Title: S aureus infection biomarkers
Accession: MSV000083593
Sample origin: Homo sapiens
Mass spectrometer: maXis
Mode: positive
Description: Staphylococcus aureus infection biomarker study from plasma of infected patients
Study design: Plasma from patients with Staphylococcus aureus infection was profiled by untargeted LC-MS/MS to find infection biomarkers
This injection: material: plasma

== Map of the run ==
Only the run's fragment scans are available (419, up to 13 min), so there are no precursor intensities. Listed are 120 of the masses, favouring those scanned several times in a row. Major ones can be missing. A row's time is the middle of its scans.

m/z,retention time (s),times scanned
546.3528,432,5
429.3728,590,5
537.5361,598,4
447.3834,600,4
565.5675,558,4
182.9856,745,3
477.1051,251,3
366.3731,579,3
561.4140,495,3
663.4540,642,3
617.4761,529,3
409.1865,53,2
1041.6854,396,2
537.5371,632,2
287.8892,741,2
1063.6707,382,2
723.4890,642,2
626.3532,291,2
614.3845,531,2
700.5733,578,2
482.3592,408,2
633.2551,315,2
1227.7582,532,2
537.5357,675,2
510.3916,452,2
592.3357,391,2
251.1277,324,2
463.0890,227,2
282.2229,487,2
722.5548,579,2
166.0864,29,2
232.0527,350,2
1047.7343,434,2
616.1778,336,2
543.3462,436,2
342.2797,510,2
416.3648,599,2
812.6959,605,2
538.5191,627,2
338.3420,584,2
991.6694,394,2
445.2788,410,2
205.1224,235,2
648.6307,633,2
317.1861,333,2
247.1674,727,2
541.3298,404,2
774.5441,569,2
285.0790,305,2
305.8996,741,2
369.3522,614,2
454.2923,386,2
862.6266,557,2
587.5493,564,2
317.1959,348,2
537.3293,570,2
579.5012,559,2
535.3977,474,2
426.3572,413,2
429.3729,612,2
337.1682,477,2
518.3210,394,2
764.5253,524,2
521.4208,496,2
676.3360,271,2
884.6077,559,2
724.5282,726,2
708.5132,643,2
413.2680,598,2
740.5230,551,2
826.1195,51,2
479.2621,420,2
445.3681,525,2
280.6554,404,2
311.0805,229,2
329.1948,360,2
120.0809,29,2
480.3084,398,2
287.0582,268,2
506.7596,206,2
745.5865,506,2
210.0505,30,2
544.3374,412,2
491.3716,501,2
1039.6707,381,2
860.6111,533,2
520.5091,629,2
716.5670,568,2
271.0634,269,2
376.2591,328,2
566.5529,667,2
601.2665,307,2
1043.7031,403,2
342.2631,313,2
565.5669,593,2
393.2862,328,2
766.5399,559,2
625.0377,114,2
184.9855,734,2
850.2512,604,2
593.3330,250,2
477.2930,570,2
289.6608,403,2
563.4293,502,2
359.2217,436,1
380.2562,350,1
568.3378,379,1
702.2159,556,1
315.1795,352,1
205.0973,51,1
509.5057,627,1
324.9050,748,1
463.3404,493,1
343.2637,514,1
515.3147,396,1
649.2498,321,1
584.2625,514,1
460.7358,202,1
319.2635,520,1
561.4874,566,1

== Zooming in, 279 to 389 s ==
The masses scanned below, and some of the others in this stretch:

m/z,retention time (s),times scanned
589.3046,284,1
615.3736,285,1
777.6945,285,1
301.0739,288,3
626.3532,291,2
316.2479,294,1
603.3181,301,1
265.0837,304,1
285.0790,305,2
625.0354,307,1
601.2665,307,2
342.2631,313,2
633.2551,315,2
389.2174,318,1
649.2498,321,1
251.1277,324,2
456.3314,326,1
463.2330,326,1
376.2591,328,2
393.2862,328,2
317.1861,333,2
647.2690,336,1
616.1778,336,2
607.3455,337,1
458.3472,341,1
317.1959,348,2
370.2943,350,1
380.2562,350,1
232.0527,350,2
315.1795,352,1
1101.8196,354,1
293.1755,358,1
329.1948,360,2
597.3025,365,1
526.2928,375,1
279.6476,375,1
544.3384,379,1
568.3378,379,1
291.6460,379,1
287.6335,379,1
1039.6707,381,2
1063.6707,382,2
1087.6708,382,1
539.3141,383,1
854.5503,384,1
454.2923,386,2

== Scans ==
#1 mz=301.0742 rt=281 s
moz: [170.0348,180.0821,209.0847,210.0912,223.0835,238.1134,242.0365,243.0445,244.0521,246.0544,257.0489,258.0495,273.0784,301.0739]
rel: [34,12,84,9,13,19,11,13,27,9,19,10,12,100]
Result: C16H14ClN2O2+; most likely C16H13ClN2O2 as [M+H]+. No structure assigned.

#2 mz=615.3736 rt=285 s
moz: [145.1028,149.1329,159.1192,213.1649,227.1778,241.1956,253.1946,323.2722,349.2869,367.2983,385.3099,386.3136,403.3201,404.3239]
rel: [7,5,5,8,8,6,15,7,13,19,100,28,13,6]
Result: C32H55O11+; most likely C32H54O11 as [M+H]+. No structure assigned.
Fragment ions:
149.1329: C11H17+
213.1649: C16H21+
241.1956: C18H25+
253.1946: C19H25+
323.2722: C24H35+
385.3099: C26H41O2+
403.3201: C26H43O3+

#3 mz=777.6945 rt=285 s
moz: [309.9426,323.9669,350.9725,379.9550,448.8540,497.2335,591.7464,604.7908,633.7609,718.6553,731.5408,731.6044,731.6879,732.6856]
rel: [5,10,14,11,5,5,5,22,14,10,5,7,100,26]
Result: Composition C47H94NaO6+; not identified further. Class: Carboxylic acids and derivatives.
Fragment ions:
731.6879: C46H92NaO4+ (loss of CH2O2)

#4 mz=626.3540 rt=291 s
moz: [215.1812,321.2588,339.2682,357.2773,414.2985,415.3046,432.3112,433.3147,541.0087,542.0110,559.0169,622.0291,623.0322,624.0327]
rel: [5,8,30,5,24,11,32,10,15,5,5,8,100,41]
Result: C32H52NO11+; most likely C32H51NO11 as [M+H]+. No structure assigned. Much of the strong signal is not assigned to this ion.

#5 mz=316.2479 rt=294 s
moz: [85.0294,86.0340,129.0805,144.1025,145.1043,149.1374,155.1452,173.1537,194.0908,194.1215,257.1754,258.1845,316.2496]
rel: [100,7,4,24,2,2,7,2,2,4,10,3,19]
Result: [M+H]+ of CAR 10:0, C17H33NO4 (rule-based lipid annotation).
Fragment ions:
85.0294: C4H5O2+
144.1025: C7H14NO2+
257.1754: C14H25O4+ (loss of C3H9N)
316.2496: C17H34NO4+ precursor

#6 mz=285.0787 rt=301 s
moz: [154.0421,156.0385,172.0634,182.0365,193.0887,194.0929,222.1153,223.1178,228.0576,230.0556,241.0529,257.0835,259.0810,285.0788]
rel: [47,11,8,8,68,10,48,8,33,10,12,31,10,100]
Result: C16H14ClN2O+; most likely C16H13ClN2O as [M+H]+. No structure assigned.
Fragment ions:
154.0421: C8H9ClN+
172.0634: C10H8N2O+•
182.0365: C9H9ClNO+
193.0887: C14H11N+•
222.1153: C15H14N2+•
228.0576: C14H11ClN+ (loss of C2H3NO)
241.0529: C14H10ClN2+ (loss of C2H4O)
257.0835: C15H14ClN2+ (loss of CO)
285.0788: C16H14ClN2O+ precursor

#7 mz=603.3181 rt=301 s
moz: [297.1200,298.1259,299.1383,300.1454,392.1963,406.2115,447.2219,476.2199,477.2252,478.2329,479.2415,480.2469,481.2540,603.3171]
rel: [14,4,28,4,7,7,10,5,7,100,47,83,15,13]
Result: C34H43N4O6+; most likely C34H42N4O6 as [M+H]+. No structure assigned.
Fragment ions:
297.1200: C12H17N4O5+
299.1383: C17H19N2O3+
300.1454: C14H22NO6+
392.1963: C23H26N3O3+
406.2115: C24H28N3O3+
447.2219: C22H31N4O6+
477.2252: C29H33O6+
478.2329: C27H32N3O5+
479.2415: C29H35O6+
603.3171: C34H43N4O6+ precursor

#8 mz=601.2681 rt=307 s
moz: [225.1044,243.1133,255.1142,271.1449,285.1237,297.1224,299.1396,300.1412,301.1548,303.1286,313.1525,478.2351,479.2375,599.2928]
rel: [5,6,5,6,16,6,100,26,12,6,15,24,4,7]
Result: C33H37N4O7+; most likely C33H36N4O7 as [M+H]+. No structure assigned.
Fragment ions:
243.1133: C14H15N2O2+
255.1142: C15H15N2O2+
271.1449: C16H19N2O2+
285.1237: C16H17N2O3+
297.1224: C17H17N2O3+
299.1396: C17H19N2O3+
301.1548: C17H21N2O3+
303.1286: C11H19N4O6+
478.2351: C27H32N3O5+

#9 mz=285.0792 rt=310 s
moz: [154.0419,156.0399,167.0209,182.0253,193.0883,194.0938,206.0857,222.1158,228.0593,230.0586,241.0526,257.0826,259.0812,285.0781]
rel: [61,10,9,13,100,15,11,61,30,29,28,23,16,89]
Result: Ion formula probably C16H14ClN2O+. This scan alone may not settle the call.
Fragment ions:
154.0419: C8H9ClN+
182.0253: C8H7ClN2O+•
193.0883: C14H11N+•
222.1158: C15H14N2+•
241.0526: C14H10ClN2+ (loss of C2H4O)
285.0781: C16H14ClN2O+ precursor

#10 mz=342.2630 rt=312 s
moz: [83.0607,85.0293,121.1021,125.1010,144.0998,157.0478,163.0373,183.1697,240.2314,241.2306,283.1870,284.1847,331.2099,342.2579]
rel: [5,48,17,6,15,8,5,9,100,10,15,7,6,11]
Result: Ion formula probably C19H36NO4+. This scan alone may not settle the call.
Fragment ions:
85.0293: C4H5O2+
121.1021: C9H13+
240.2314: C15H30NO+
284.1847: C15H26NO4+ (loss of C4H10)

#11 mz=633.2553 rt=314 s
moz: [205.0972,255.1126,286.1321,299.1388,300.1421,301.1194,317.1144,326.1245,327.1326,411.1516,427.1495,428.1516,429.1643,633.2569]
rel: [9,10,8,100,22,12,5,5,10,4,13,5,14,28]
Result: Ion formula probably C33H37N4O9+.
Fragment ions:
205.0972: C11H13N2O2+
255.1126: C15H15N2O2+
299.1388: C17H19N2O3+
301.1194: C16H17N2O4+
317.1144: C16H17N2O5+
326.1245: C15H20NO7+
327.1326: C18H19N2O4+
411.1516: C17H23N4O8+
427.1495: C22H23N2O7+
633.2569: C33H37N4O9+ precursor

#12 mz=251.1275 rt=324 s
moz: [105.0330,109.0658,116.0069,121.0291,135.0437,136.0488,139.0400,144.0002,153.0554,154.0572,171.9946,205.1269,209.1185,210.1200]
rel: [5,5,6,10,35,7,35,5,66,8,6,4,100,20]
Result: C14H19O4+; most likely C14H18O4 as [M+H]+. No structure assigned.
Fragment ions:
105.0330: C7H5O+
109.0658: C7H9O+
121.0291: C7H5O2+
135.0437: C8H7O2+
139.0400: C7H7O3+
153.0554: C8H9O3+ (loss of C6H10O)
209.1185: C12H17O3+ (loss of C2H2O)

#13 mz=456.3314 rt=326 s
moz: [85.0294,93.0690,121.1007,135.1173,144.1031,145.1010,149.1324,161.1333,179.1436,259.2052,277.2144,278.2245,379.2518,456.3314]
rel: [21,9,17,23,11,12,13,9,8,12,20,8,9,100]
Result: Fragments are those of a acylcarnitine. Mass fits CAR 18:2;O2, C25H45NO6, as [M+H]+.
Fragment ions:
85.0294: C4H5O2+
121.1007: C9H13+
135.1173: C10H15+
144.1031: C7H14NO2+
145.1010: C11H13+
149.1324: C11H17+
161.1333: C12H17+
179.1436: C12H19O+
278.2245: C18H30O2+•
456.3314: C25H46NO6+ precursor

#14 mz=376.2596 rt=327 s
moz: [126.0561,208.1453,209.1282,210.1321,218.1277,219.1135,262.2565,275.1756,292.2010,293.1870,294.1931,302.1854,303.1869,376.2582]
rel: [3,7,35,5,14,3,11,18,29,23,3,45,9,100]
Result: Tentatively CC(C)(C)C(=O)Nc1cc(NC(=O)C(C)(C)C)cc(NC(=O)C(C)(C)C)c1 (C21H33N3O3, [M+H]+).
Fragment ions:
126.0561: C6H8NO2+
208.1453: C11H18N3O+
209.1282: C11H17N2O2+
218.1277: C12H16N3O+
219.1135: C12H15N2O2+
275.1756: C16H23N2O2+
292.2010: C16H26N3O2+ (loss of C5H8O)
293.1870: C16H25N2O3+ (loss of C5H9N)
302.1854: C17H24N3O2+ (loss of C4H10O)
376.2582: C21H34N3O3+ precursor
Chance of each structure for C21H33N3O3 [M+H]+:
CC(C)(C)C(=O)Nc1cc(NC(=O)C(C)(C)C)cc(NC(=O)C(C)(C)C)c1 69%
not listed 31%

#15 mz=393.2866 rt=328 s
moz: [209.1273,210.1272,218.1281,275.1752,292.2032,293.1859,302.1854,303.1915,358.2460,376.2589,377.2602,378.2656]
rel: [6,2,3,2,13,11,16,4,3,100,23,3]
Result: Elutes with scan 14, and the two masses fit one molecule, C21H33N3O3, as [M+H]+ there and [M+NH4]+ here. Tentatively CC(C)(C)C(=O)Nc1cc(NC(=O)C(C)(C)C)cc(NC(=O)C(C)(C)C)c1 (C21H33N3O3, [M+NH4]+).
Fragment ions:
292.2032: C16H26N3O2+
293.1859: C16H25N2O3+
376.2589: C21H34N3O3+ (loss of NH3)
Chance of each structure for C21H33N3O3 [M+NH4]+:
CC(C)(C)C(=O)Nc1cc(NC(=O)C(C)(C)C)cc(NC(=O)C(C)(C)C)c1 67%
N-[3,5-bis(2-methylbutanoylamino)phenyl]-2-methylbutanamide, CCC(C)C(=O)Nc1cc(NC(=O)C(C)CC)cc(NC(=O)C(C)CC)c1 5%
not listed 28%

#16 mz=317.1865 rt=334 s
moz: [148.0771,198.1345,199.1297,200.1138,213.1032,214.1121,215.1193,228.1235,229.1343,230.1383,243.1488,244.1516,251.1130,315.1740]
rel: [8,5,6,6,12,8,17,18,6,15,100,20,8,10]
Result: Ranked ion formulas (unconfirmed): C18H25N2O3+, score 0.21.

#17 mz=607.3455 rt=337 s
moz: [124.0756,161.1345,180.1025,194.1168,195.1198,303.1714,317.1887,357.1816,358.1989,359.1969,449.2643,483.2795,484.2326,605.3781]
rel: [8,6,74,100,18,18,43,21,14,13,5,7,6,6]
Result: C34H47N4O6+; most likely C34H46N4O6 as [M+H]+. No structure assigned.
Fragment ions:
124.0756: C7H10NO+
180.1025: C10H14NO2+
303.1714: C17H23N2O3+
357.1816: C20H25N2O4+
358.1989: C16H28N3O6+
359.1969: C20H27N2O4+
449.2643: C24H37N2O6+

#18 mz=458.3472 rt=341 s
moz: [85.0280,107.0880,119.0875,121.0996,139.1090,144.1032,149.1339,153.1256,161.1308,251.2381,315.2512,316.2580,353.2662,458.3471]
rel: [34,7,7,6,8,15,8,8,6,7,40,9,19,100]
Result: Lipid: CAR 18:1;O2 (C25H47NO6, [M+H]+).
Fragment ions:
85.0280: C4H5O2+
251.2381: C17H31O+
458.3471: C25H48NO6+ precursor

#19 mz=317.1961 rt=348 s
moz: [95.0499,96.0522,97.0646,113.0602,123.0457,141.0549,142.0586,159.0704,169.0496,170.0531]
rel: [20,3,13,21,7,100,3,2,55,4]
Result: C16H29O6+; most likely C16H28O6 as [M+H]+. No structure assigned.
Fragment ions:
95.0499: C6H7O+
97.0646: C6H9O+
113.0602: C6H9O2+
141.0549: C7H9O3+
169.0496: C8H9O4+

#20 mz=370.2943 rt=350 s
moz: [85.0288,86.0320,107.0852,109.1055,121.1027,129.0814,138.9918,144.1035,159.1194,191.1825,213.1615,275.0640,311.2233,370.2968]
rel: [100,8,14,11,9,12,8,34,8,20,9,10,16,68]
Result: [M+H]+ of CAR 14:1, C21H39NO4 (rule-based lipid annotation).
Fragment ions:
85.0288: C4H5O2+
107.0852: C8H11+
311.2233: C18H31O4+ (loss of C3H9N)
370.2968: C21H40NO4+ precursor

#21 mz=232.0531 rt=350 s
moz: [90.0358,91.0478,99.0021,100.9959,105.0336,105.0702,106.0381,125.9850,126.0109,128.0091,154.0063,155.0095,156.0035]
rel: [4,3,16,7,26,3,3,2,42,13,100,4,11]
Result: [M+H]+ of C13H10ClNO, probably 2-Amino-5-chlorobenzophenone, Nc1ccc(Cl)cc1C(=O)c1ccccc1.
Fragment ions:
105.0336: C7H5O+ benzoyl
126.0109: C6H5ClN+ from *c1cc(Cl)ccc1N
154.0063: C7H5ClNO+ from *C(=O)c1cc(Cl)ccc1N
Chance of each structure for C13H10ClNO [M+H]+:
2-Amino-5-chlorobenzophenone, Nc1ccc(Cl)cc1C(=O)c1ccccc1 74%
(2-amino-4-chlorophenyl)-phenylmethanone, Nc1cc(Cl)ccc1C(=O)c1ccccc1 4%
not listed 22%

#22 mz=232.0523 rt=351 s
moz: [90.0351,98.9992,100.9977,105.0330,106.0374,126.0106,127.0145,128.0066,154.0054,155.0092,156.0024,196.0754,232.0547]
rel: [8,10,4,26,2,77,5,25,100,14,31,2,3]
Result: [M+H]+ of C13H10ClNO, probably 2-Amino-5-chlorobenzophenone, Nc1ccc(Cl)cc1C(=O)c1ccccc1.
Fragment ions:
98.9992: C5H4Cl+
105.0330: C7H5O+ benzoyl
126.0106: C6H5ClN+ from *c1cc(Cl)ccc1N
154.0054: C7H5ClNO+ from *C(=O)c1cc(Cl)ccc1N
232.0547: C13H11ClNO+ precursor
Chance of each structure for C13H10ClNO [M+H]+:
2-Amino-5-chlorobenzophenone, Nc1ccc(Cl)cc1C(=O)c1ccccc1 72%
(2-amino-4-chlorophenyl)-phenylmethanone, Nc1cc(Cl)ccc1C(=O)c1ccccc1 4%
not listed 24%

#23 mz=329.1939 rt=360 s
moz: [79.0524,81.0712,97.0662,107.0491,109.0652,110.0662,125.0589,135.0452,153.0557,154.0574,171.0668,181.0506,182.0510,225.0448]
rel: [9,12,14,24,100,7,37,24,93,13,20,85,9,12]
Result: C17H29O6+; most likely C17H28O6 as [M+H]+. No structure assigned.
Fragment ions:
107.0491: C7H7O+
109.0652: C7H9O+
125.0589: C7H9O2+
135.0452: C8H7O2+
153.0557: C8H9O3+
181.0506: C9H9O4+
Chance of each structure for C17H28O6 [M+H]+:
3,5-bis(butoxycarbonyl)cyclohexane-1-carboxylic acid, CCCCOC(=O)C1CC(C(=O)O)CC(C(=O)OCCCC)C1 8%
CC(C)COC(=O)C1CCCC(C(=O)O)C1C(=O)OCC(C)C 6%
2,3-bis(butoxycarbonyl)cyclohexane-1-carboxylic acid, CCCCOC(=O)C1CCCC(C(=O)O)C1C(=O)OCCCC 6%
2,6-bis(butoxycarbonyl)cyclohexane-1-carboxylic acid, CCCCOC(=O)C1CCCC(C(=O)OCCCC)C1C(=O)O 5%
3,4-bis(butoxycarbonyl)cyclohexane-1-carboxylic acid, CCCCOC(=O)C1CCC(C(=O)O)CC1C(=O)OCCCC 5%
not listed 70%

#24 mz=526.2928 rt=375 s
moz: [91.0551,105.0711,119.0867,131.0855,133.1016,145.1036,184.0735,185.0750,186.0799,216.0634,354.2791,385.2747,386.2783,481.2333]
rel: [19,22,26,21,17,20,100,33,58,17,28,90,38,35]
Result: Composition C27H45NO7P+; not identified further. Class: Glycerophospholipids.
Fragment ions:
91.0551: C7H7+
119.0867: C9H11+
131.0855: C10H11+
133.1016: C10H13+
184.0735: C5H15NO4P+
216.0634: C5H15NO6P+
385.2747: C25H37O3+
481.2333: C25H38O7P+ (loss of C2H7N)

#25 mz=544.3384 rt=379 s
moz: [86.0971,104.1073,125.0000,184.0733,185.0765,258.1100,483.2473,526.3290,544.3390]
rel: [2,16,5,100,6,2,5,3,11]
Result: LPC 20:4, C28H50NO7P, [M+H]+; lysophosphatidylcholine by its class-specific fragments.
Fragment ions:
104.1073: C5H14NO+
125.0000: C2H6O4P+
184.0733: C5H15NO4P+
544.3390: C28H51NO7P+ precursor

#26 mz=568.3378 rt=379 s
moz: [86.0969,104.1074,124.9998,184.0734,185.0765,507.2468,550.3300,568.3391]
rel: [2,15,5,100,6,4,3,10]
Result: Level 3: LPC 22:6 | C30H50NO7P | [M+H]+.
Fragment ions:
104.1074: C5H14NO+
124.9998: C2H6O4P+
184.0734: C5H15NO4P+
568.3391: C30H51NO7P+ precursor

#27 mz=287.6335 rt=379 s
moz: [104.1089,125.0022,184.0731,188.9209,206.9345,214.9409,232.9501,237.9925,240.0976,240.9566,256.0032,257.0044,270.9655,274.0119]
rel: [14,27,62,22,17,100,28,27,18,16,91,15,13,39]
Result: Unassigned.

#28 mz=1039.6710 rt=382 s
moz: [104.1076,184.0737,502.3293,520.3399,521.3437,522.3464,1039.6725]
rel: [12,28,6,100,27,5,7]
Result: Ion formula probably C52H101N2O14P2+. Much of the strong signal is not assigned to this ion.

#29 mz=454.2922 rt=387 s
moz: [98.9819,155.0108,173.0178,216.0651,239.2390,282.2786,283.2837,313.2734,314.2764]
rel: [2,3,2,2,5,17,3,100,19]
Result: LPE 16:0, C21H44NO7P, [M+H]+; lysophosphatidylethanolamine by its class-specific fragments.
Fragment ions:
282.2786: C18H36NO+
313.2734: C19H37O3+

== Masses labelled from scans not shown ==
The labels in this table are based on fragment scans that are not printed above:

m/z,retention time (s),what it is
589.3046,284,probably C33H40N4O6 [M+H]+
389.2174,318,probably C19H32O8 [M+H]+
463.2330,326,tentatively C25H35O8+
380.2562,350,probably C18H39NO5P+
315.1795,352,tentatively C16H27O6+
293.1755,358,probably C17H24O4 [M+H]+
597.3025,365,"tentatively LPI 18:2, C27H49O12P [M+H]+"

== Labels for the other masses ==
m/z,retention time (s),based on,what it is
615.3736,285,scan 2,probably C32H54O11 [M+H]+
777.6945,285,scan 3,C47H94NaO6+
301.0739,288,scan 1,probably C16H13ClN2O2 [M+H]+
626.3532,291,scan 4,probably C32H51NO11 [M+H]+ (the spectrum may be mixed)
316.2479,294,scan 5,"CAR 10:0, C17H33NO4 [M+H]+"
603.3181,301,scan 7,probably C34H42N4O6 [M+H]+
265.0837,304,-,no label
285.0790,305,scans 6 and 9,probably C16H13ClN2O [M+H]+
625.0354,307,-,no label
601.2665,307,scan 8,probably C33H36N4O7 [M+H]+
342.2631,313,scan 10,tentatively C19H36NO4+
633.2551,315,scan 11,tentatively C33H37N4O9+
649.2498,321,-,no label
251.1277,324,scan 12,probably C14H18O4 [M+H]+
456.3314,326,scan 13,"CAR 18:2;O2, C25H45NO6 [M+H]+"
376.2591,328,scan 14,"tentatively CC(C)(C)C(=O)Nc1cc(NC(=O)C(C)(C)C)cc(NC(=O)C(C)(C)C)c1, C21H33N3O3 [M+H]+, usually a lab contaminant"
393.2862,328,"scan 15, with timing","probably [M+NH4]+ of the molecule that gives 376.2591 (C21H33N3O3), usually a lab contaminant"
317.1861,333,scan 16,no label
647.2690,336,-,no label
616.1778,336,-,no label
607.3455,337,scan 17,probably C34H46N4O6 [M+H]+
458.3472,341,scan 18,"CAR 18:1;O2, C25H47NO6 [M+H]+"
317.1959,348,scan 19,probably C16H28O6 [M+H]+
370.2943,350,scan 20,"CAR 14:1, C21H39NO4 [M+H]+"
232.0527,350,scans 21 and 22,"likely 2-Amino-5-chlorobenzophenone, C13H10ClNO [M+H]+"
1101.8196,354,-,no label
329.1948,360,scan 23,probably C17H28O6 [M+H]+
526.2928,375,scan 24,C27H45NO7P+
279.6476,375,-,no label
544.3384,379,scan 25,"LPC 20:4, C28H50NO7P [M+H]+"
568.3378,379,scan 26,"LPC 22:6, C30H50NO7P [M+H]+"
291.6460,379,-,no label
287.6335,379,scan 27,no label
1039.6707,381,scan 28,tentatively C52H101N2O14P2+ (the spectrum may be mixed)
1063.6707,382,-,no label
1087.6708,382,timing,probably [2M+H]+ of the molecule that gives 544.3384 (LPC 20:4)
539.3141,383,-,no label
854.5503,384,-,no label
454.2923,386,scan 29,"LPE 16:0, C21H44NO7P [M+H]+"

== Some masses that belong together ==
- At 328 s, 2 masses probably come from one molecule, tentatively CC(C)(C)C(=O)Nc1cc(NC(=O)C(C)(C)C)cc(NC(=O)C(C)(C)C)c1 (C21H33N3O3), usually a lab contaminant: 376.2591 [M+H]+ and 393.2862 [M+NH4]+.
- At 379 s, 2 masses probably come from one molecule, LPC 20:4 (C28H50NO7P): 544.3384 [M+H]+ and 1087.6708 [2M+H]+.